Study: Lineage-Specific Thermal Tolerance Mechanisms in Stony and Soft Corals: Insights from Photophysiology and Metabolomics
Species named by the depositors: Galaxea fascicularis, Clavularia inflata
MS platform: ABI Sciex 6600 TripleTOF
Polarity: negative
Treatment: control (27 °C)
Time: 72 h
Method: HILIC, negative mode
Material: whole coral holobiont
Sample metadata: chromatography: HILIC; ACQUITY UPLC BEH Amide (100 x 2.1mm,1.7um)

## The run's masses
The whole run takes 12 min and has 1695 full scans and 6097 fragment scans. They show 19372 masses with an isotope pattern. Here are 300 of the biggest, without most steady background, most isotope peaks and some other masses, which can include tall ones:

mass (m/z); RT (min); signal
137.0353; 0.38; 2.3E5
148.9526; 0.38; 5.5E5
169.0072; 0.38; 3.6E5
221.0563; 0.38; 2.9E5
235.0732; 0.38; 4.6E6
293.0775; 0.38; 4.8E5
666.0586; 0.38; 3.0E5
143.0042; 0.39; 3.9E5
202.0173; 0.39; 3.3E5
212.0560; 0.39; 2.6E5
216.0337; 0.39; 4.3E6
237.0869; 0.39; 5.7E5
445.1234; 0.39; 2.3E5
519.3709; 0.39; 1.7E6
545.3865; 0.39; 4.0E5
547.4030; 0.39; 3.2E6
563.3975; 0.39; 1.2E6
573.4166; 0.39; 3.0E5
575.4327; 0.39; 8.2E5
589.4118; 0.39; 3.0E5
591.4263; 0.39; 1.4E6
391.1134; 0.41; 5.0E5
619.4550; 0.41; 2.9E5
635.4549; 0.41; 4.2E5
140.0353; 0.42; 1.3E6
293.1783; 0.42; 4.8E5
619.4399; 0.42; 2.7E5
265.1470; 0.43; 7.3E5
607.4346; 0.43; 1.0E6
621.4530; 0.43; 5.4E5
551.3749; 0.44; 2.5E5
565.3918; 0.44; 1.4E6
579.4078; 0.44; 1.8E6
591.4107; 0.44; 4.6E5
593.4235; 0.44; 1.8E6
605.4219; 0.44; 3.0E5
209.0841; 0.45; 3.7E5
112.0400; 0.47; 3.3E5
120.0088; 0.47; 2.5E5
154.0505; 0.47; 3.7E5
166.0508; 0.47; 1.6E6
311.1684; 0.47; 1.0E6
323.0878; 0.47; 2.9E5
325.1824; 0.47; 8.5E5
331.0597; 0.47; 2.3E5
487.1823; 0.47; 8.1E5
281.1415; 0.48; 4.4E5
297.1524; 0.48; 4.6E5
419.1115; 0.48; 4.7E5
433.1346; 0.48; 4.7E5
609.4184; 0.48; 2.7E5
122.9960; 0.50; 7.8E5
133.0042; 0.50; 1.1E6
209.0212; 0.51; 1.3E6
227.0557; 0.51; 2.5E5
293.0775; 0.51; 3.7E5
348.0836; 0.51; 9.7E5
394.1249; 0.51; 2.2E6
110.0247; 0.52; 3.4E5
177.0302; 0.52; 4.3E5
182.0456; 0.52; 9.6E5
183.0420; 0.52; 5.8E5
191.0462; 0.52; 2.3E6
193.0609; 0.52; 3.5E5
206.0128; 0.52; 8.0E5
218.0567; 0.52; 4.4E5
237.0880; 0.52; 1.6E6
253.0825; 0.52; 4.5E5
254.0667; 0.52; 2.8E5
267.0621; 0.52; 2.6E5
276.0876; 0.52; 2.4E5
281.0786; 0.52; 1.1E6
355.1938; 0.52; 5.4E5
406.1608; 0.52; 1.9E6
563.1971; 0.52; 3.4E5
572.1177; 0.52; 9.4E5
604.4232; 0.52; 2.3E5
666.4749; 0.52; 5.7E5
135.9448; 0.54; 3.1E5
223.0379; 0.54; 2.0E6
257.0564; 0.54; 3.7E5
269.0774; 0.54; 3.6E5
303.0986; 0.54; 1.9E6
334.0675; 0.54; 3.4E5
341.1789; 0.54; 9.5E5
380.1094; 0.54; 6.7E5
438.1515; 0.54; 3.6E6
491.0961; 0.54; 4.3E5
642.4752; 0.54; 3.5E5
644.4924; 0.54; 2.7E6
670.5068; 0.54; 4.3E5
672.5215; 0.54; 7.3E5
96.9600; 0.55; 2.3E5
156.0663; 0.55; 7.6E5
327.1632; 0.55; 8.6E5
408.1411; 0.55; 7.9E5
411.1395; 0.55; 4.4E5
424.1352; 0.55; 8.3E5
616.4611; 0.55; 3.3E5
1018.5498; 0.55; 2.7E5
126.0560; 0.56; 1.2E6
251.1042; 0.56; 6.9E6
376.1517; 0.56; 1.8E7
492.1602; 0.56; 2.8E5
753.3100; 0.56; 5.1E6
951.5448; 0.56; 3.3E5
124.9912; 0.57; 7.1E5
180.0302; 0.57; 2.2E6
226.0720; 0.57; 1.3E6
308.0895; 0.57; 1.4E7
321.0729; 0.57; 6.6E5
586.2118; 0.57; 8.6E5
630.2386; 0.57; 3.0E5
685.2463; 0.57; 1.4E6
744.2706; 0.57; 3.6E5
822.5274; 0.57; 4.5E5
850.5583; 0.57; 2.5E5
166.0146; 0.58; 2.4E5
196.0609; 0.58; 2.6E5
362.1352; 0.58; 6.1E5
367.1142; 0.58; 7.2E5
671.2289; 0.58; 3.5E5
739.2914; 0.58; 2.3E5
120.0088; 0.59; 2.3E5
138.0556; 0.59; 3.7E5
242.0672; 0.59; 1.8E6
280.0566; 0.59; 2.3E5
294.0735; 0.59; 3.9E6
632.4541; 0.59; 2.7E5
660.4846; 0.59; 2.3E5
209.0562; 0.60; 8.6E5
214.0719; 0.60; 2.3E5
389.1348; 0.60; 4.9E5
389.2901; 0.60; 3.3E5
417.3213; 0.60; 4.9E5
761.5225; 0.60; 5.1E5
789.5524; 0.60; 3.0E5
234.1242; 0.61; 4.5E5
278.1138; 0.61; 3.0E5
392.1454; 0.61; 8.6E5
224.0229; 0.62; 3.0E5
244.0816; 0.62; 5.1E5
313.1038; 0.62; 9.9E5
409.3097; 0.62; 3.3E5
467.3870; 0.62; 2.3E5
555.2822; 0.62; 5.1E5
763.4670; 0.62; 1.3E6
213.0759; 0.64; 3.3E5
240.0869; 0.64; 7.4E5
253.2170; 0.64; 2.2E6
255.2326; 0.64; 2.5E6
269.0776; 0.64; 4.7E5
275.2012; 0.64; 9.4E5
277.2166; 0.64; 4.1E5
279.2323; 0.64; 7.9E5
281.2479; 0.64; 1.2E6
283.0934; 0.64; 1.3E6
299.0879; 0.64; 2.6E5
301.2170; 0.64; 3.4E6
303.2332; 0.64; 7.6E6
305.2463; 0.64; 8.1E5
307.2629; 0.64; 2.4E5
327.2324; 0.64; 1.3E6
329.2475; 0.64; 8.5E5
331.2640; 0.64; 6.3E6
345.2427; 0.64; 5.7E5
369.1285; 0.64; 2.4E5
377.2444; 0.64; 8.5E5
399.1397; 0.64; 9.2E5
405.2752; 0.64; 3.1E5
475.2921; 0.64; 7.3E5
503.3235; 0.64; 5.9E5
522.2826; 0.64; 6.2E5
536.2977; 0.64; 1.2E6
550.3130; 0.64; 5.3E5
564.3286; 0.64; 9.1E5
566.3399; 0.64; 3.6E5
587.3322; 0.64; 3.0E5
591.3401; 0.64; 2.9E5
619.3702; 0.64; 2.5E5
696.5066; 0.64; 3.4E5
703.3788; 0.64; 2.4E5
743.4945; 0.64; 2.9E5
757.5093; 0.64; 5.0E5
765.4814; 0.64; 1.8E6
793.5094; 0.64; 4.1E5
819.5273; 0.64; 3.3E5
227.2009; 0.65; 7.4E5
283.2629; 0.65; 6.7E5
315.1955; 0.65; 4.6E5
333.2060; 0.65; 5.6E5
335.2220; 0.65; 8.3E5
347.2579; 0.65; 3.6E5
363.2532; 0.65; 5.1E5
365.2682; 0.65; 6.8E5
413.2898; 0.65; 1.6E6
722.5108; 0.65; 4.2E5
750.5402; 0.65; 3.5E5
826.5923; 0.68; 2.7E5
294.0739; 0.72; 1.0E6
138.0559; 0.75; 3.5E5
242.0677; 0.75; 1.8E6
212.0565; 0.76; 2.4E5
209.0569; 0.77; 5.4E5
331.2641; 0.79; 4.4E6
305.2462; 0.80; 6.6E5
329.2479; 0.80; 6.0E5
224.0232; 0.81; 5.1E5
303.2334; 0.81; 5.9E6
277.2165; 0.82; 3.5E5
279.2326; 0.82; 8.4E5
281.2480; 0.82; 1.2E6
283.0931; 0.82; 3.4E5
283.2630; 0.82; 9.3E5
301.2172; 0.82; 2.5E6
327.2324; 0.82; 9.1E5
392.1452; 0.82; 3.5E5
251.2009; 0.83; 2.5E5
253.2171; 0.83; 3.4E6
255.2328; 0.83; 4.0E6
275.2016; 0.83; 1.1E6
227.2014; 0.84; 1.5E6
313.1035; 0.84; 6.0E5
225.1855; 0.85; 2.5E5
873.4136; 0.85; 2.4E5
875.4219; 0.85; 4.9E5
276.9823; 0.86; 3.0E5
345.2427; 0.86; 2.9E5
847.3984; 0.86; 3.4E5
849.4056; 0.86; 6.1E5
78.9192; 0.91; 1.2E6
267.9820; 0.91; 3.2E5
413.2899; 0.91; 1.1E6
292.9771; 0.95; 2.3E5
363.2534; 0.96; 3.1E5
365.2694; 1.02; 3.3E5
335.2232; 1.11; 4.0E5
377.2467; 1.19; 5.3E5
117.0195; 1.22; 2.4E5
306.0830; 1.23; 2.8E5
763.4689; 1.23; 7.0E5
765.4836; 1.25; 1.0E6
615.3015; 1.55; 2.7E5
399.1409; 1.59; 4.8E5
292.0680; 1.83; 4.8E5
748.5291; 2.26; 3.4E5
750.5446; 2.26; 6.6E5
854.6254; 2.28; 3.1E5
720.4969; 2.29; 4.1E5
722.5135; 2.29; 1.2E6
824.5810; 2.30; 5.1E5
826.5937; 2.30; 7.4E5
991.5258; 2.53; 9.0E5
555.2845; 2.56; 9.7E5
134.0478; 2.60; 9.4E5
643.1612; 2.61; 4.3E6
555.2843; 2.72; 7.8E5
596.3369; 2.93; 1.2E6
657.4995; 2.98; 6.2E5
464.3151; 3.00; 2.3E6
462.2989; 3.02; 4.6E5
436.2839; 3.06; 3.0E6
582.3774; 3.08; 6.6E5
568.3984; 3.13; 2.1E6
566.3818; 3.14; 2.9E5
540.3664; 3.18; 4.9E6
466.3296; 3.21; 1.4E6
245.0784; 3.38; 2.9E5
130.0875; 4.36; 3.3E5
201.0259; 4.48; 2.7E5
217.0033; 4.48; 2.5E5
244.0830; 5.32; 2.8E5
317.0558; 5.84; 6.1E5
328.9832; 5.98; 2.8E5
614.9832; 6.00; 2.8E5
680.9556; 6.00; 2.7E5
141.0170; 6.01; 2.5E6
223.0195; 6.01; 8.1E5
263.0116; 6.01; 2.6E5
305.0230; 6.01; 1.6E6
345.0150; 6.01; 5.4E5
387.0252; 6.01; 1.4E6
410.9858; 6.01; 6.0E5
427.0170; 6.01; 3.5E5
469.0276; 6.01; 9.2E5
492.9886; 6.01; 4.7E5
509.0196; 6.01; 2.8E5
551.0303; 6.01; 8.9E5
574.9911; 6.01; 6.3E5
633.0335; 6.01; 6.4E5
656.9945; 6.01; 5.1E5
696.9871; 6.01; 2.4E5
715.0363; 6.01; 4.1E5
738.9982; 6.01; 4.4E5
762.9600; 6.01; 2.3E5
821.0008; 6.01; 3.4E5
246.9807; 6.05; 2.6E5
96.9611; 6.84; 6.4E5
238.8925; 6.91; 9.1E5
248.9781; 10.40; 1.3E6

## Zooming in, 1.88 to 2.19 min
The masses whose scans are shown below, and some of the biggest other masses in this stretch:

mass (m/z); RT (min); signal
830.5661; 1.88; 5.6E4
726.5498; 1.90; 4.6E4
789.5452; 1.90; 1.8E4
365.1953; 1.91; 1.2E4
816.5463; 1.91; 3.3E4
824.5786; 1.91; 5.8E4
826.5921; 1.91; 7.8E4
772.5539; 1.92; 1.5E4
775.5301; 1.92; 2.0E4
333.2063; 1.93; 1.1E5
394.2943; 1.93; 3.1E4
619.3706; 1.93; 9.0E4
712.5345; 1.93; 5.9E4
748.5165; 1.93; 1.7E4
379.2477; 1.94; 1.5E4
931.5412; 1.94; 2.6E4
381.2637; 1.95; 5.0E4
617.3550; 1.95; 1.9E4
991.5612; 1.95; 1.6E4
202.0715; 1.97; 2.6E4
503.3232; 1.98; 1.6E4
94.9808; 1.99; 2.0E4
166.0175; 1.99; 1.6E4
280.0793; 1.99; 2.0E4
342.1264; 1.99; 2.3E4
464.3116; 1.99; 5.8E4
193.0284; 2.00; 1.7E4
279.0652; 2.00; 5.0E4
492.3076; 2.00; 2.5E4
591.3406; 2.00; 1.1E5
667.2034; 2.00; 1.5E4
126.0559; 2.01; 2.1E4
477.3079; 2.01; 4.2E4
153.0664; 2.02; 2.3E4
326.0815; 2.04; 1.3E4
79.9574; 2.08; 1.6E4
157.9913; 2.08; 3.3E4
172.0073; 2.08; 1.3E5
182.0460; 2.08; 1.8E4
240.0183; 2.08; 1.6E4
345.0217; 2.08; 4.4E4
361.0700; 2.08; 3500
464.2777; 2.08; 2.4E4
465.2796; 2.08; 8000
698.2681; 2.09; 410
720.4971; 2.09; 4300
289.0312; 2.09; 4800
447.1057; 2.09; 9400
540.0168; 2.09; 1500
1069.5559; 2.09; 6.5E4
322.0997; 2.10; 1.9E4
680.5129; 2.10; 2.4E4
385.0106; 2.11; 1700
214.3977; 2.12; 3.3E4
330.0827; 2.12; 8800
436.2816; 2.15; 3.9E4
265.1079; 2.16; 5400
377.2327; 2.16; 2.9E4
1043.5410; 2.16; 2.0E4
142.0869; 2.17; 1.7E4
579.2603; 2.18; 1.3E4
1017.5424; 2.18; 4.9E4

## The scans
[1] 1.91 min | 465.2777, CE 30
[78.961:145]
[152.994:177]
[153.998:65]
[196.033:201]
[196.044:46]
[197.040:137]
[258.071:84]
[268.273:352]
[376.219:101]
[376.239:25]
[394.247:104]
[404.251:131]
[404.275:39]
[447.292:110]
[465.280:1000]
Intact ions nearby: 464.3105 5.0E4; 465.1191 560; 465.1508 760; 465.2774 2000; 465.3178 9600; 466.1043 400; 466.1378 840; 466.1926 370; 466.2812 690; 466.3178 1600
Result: Ion formula probably C22H43NO7P-. What was isolated is the M+1 isotope of that ion. The spectrum may be mixed.

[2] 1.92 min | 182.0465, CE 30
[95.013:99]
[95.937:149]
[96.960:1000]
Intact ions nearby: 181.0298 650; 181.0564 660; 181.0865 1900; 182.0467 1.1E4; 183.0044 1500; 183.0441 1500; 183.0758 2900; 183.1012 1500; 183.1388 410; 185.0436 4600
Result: C5H12NO4S-; most likely C5H13NO4S as [M-H]-. No structure assigned. This scan alone may not settle the call.
Peak assignments: 95.013 = C5H3O2-; 96.960 = HO4S- (loss of C5H11N)

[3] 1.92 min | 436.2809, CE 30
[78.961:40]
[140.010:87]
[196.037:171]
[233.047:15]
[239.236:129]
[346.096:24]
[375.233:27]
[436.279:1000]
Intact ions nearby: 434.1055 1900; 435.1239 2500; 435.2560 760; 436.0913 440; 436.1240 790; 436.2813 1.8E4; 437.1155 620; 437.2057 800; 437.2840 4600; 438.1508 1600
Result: The ion is C21H43NO6P-. Class: Glycerophospholipids.
Peak assignments: 78.961 = O3P-; 140.010 = C2H7NO4P-; 196.037 = C5H11NO5P-; 239.236 = C16H31O- (loss of C5H12NO5P); 375.233 = C19H36O5P- (loss of C2H7NO); 436.279 = C21H43NO6P- precursor

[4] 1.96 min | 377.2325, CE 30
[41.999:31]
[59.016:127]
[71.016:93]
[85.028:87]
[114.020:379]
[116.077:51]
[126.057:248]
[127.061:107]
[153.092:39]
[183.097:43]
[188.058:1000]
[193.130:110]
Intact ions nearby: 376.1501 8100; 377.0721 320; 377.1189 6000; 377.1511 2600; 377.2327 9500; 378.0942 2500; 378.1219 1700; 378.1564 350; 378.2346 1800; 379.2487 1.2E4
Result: Ion formula probably C22H33O5-. Much of the strong signal is not assigned to this ion.

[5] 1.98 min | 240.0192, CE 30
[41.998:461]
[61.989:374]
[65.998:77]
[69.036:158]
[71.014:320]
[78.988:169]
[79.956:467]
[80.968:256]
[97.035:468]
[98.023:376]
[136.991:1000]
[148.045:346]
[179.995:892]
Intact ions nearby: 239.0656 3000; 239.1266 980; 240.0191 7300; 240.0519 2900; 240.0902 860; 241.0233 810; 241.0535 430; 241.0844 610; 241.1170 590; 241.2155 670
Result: Fragments with one fitting formula: 71.014 C3H3O2-, 69.036 C4H5O-.

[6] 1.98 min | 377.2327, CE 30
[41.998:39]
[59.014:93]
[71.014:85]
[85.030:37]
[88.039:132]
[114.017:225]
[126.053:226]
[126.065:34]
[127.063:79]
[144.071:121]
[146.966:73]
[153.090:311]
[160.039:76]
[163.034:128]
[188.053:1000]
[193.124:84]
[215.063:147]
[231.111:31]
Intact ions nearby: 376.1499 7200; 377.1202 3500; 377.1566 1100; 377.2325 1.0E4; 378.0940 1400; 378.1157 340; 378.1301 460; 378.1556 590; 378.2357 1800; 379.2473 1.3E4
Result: Ion formula probably C22H33O5-. Much of the strong signal is not assigned to this ion.

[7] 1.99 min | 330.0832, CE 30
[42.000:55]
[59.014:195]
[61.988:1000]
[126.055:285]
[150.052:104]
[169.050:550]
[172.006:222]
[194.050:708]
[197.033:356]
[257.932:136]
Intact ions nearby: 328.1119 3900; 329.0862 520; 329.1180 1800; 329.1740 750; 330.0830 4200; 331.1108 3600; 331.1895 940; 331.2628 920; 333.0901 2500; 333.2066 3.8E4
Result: Fragments with one fitting formula: 59.014 C2H3O2-. Tentative formulas, best first: C14H20NO4S2- 0.20.

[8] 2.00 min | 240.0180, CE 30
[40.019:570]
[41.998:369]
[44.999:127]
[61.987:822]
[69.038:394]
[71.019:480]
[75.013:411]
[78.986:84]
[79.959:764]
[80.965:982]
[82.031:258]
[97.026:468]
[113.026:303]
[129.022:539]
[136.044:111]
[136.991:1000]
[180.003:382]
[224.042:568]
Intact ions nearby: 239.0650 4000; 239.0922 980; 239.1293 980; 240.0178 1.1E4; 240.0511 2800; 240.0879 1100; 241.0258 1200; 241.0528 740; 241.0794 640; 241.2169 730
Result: Fragments with one fitting formula: 113.026 C5H5O3-, 82.031 C4H4NO-, 40.019 C2H2N-. Tentative formulas, best first: C6H10NO7S- 0.23.

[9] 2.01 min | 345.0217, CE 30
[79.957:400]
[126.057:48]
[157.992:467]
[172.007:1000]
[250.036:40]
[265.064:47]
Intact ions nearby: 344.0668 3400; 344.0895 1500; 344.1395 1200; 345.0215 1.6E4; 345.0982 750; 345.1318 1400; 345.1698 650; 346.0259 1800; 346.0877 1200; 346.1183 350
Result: The ion at 172.007 would be the monomer if this is a proton-bound dimer. Tentative formulas, best first: C12H13N2O6S2- 0.19.

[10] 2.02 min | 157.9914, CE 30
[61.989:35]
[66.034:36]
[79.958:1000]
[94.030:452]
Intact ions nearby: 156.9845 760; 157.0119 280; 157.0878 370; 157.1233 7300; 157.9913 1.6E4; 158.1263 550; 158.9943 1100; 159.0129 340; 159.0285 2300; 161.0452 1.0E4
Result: The ion is C5H4NO3S-.
Peak assignments: 94.030 = C5H4NO- (loss of O2S)

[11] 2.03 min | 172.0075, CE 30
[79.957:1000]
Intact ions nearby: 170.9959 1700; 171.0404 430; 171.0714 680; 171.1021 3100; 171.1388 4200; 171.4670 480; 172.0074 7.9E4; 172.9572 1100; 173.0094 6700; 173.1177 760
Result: The ion is C6H6NO3S-.

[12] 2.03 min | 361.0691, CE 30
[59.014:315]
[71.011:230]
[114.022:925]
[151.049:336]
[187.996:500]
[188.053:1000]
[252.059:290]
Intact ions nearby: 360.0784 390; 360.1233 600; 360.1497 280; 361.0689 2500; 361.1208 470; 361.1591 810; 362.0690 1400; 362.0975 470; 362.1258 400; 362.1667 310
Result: Fragments with one fitting formula: 59.014 C2H3O2-.

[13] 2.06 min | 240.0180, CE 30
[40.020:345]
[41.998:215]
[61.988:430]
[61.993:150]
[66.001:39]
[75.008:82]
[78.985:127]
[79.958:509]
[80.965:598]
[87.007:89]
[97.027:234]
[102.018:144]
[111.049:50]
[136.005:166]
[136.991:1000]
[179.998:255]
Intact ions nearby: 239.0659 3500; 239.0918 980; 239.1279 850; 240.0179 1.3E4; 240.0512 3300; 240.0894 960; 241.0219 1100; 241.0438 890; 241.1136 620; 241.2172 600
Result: Precursor loses C2H4O2 to 179.998. Tentative formulas, best first: C6H10NO7S- 0.50. Assuming C6H10NO7S-: fragment formulas: 179.998 C4H6NO5S-, 136.991 C3H5O4S-, 87.007 C3H3O3-, 80.965 HO3S-, 78.985 CH3O2S-, 75.008 C2H3O3-, 41.998 CNO-, 40.020 C2H2N-.

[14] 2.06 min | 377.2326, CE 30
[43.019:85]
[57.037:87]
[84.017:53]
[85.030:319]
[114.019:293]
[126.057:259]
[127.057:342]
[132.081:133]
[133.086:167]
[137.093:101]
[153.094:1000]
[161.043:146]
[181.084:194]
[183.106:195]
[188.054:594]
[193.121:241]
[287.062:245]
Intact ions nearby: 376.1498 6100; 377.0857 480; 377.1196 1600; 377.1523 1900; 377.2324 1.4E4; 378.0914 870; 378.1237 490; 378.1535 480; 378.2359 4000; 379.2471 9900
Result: Ion formula probably C22H33O5-. This scan alone may not settle the call. Much of the strong signal is not assigned to this ion.

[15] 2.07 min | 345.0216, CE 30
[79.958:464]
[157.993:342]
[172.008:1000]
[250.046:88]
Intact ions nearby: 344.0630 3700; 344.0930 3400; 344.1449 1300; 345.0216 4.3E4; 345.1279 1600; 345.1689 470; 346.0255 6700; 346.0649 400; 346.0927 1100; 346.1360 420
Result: The ion at 172.008 would be the monomer if this is a proton-bound dimer. Tentative formulas, best first: C12H13N2O6S2- 0.27.

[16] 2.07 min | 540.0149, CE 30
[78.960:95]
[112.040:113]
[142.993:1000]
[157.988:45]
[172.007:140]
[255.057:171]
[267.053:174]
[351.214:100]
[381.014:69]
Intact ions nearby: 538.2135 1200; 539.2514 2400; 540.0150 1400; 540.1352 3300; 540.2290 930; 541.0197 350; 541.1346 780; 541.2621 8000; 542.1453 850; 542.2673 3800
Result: [M-H]- of C20H19N3O9S3; best candidate, uncertain: Acid fuschin, CC1=CC(=C(c2ccc(N)c(S(=O)(=O)O)c2)c2ccc(N)c(S(=O)(=O)O)c2)C=C(S(=O)(=O)O)C1=N. This scan alone may not settle the call. The spectrum may be mixed.
Peak assignments: 112.040 = C5H6NO2-; 142.993 = C4H3N2O2S-; 172.007 = C6H6NO3S-
Structure candidates for C20H19N3O9S3 [M-H]-, most likely first: Acid fuschin, CC1=CC(=C(c2ccc(N)c(S(=O)(=O)O)c2)c2ccc(N)c(S(=O)(=O)O)c2)C=C(S(=O)(=O)O)C1=N 59%; none of these 41%

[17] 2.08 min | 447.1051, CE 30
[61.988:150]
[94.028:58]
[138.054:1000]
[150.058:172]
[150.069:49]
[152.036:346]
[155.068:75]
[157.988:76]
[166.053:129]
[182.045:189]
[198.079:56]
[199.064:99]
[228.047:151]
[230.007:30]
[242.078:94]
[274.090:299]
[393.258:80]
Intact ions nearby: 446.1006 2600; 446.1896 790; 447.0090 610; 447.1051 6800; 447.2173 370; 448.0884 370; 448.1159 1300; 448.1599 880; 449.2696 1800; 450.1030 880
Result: Tentative formulas, best first: C20H19N2O10- 0.10.

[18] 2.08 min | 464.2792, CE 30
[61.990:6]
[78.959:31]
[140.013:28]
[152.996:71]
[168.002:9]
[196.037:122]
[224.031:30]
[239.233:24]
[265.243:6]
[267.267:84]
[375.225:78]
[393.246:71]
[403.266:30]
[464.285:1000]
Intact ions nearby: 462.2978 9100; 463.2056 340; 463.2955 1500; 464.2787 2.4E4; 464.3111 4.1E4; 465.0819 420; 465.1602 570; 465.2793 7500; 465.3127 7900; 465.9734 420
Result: Tentative formulas, best first: C22H43NO7P- 0.31. The spectrum may be mixed.

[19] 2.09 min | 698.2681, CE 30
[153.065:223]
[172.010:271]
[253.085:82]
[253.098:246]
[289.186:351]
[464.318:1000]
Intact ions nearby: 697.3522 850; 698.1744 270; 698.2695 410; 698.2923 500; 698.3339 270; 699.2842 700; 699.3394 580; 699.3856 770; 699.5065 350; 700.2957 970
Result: Tentative formulas, best first: C32H44NO16- 0.47; C25H48NO21- 0.36. The spectrum may be mixed.

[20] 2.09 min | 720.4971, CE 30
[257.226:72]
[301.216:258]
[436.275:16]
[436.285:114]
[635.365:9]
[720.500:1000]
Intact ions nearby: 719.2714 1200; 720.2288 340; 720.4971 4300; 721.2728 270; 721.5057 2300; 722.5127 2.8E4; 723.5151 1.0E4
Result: Tentatively the lipid PE O-36:6 (C41H72NO7P, [M-H]-).
Peak assignments: 257.226 = C19H29-; 301.216 = C20H29O2-; 436.285 = C21H43NO6P-; 720.500 = C41H71NO7P- precursor

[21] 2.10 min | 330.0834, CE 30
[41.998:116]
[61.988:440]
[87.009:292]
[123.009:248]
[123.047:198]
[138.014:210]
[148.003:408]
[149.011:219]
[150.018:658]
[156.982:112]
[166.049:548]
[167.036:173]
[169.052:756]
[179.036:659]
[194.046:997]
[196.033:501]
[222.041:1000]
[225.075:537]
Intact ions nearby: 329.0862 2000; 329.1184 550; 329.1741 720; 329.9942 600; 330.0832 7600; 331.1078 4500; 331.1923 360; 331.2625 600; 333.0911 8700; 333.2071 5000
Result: Precursor loses C6H12O6 to 150.018. Fragments with one fitting formula: 87.009 C3H3O3-. Tentative formulas, best first: C14H20NO4S2- 0.24.

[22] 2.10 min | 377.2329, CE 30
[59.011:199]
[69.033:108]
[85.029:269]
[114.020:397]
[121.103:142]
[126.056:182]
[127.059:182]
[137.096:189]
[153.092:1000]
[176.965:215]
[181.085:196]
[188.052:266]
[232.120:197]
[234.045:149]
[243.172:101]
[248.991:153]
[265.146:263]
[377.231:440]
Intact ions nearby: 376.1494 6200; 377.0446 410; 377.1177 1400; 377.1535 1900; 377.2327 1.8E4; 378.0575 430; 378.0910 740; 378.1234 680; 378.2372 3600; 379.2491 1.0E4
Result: Ion formula probably C22H33O5-.

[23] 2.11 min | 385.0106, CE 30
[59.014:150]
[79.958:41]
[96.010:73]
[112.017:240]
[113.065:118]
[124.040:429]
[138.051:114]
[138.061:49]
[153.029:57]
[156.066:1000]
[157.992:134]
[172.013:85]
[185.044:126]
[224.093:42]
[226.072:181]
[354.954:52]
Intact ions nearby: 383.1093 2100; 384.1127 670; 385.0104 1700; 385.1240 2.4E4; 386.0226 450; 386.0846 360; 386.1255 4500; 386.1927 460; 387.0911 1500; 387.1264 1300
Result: Fragments with one fitting formula: 96.010 C4H2NO2-, 59.014 C2H3O2-. The spectrum may be mixed.

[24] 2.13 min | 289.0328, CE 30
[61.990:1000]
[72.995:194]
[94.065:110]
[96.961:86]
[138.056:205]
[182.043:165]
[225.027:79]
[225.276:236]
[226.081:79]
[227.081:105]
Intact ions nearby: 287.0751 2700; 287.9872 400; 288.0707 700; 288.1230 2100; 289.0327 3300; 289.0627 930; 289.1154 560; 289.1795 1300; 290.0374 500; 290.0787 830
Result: Tentative formulas, best first: C8H10N4O6P- 0.25.

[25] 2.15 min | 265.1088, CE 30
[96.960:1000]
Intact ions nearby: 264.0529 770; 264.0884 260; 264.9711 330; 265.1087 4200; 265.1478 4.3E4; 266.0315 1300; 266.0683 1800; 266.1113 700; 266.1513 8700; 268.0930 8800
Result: C11H21O5S-; most likely C11H22O5S as [M-H]-. No structure assigned.
Peak assignments: 96.960 = HO4S- (loss of C11H20O)
Structure candidates for C11H22O5S [M-H]-, most likely first: 3-oxoundecyl hydrogen sulfate, CCCCCCCCC(=O)CCOS(=O)(=O)O 13%; none of these 87%

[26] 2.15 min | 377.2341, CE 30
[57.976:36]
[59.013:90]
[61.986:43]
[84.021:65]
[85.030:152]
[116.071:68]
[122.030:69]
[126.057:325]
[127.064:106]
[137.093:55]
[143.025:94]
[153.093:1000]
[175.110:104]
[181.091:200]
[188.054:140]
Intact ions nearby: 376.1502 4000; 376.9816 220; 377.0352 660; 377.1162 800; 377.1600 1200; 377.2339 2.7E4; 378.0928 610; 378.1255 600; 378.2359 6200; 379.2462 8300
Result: Ion formula probably C22H33O5-. This scan alone may not settle the call.
Peak assignments: 59.013 = C2H3O2-; 85.030 = C4H5O2-; 153.093 = C9H13O2-

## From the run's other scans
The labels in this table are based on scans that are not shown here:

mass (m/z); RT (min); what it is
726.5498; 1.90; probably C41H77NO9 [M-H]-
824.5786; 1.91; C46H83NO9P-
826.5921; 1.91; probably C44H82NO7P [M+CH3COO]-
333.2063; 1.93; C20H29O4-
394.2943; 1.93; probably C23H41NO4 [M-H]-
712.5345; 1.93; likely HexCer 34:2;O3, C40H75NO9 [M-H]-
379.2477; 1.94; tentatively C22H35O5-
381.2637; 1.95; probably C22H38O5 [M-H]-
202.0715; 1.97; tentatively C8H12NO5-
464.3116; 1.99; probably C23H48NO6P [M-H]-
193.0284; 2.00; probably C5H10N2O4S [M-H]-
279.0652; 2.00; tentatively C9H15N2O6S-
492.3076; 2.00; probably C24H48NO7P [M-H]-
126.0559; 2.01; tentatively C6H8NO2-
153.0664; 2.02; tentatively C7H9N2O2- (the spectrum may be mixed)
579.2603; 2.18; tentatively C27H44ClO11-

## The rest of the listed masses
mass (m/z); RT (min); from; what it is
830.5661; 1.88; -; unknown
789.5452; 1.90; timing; probably [M+NO3]- of the molecule that gives 726.5498 (C41H77NO9)
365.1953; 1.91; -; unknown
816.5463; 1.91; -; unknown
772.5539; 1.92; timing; probably [M+CH3COO]- of the molecule that gives 712.5345 (likely HexCer 34:2;O3)
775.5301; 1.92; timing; probably [M+NO3]- of the molecule that gives 712.5345 (likely HexCer 34:2;O3)
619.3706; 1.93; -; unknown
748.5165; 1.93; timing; probably [M+Cl]- of the molecule that gives 712.5345 (likely HexCer 34:2;O3)
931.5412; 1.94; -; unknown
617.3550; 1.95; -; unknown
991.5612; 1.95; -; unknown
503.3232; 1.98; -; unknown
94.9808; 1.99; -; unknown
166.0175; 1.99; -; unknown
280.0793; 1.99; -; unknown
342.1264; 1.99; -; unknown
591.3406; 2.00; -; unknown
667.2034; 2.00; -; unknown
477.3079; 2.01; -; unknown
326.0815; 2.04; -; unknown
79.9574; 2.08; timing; probably an in-source fragment of the molecule that gives 157.9913 (C5H4NO3S-)
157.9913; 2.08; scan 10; C5H4NO3S-
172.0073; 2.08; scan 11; C6H6NO3S-
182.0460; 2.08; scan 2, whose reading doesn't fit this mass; unknown
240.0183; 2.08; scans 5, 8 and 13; unknown
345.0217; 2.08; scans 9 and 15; unknown
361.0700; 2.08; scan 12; unknown
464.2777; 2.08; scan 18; unknown
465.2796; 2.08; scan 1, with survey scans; probably an isotope peak of 464.2777
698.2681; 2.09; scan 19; unknown
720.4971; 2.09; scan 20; tentatively PE O-36:6, C41H72NO7P [M-H]-
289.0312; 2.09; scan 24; unknown
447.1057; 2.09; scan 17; unknown
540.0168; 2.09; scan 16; tentatively Acid fuschin, C20H19N3O9S3 [M-H]- (the spectrum may be mixed)
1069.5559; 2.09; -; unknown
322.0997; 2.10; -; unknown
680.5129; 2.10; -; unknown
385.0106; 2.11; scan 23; unknown
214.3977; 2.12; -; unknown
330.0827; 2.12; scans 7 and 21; unknown
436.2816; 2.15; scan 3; C21H43NO6P-
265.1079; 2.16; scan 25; probably C11H22O5S [M-H]-
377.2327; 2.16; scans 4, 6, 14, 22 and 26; tentatively C22H33O5- (the spectrum may be mixed)
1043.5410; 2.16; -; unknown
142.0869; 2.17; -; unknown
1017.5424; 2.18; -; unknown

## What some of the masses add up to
- At 1.90 min, 2 masses probably come from one molecule, C41H77NO9: 726.5498 [M-H]- and 789.5452 [M+NO3]-.
- At 1.93 min, 4 masses probably come from one molecule, likely HexCer 34:2;O3 (C40H75NO9): 712.5345 [M-H]-, 772.5539 [M+CH3COO]-, 748.5165 [M+Cl]- and 775.5301 [M+NO3]-.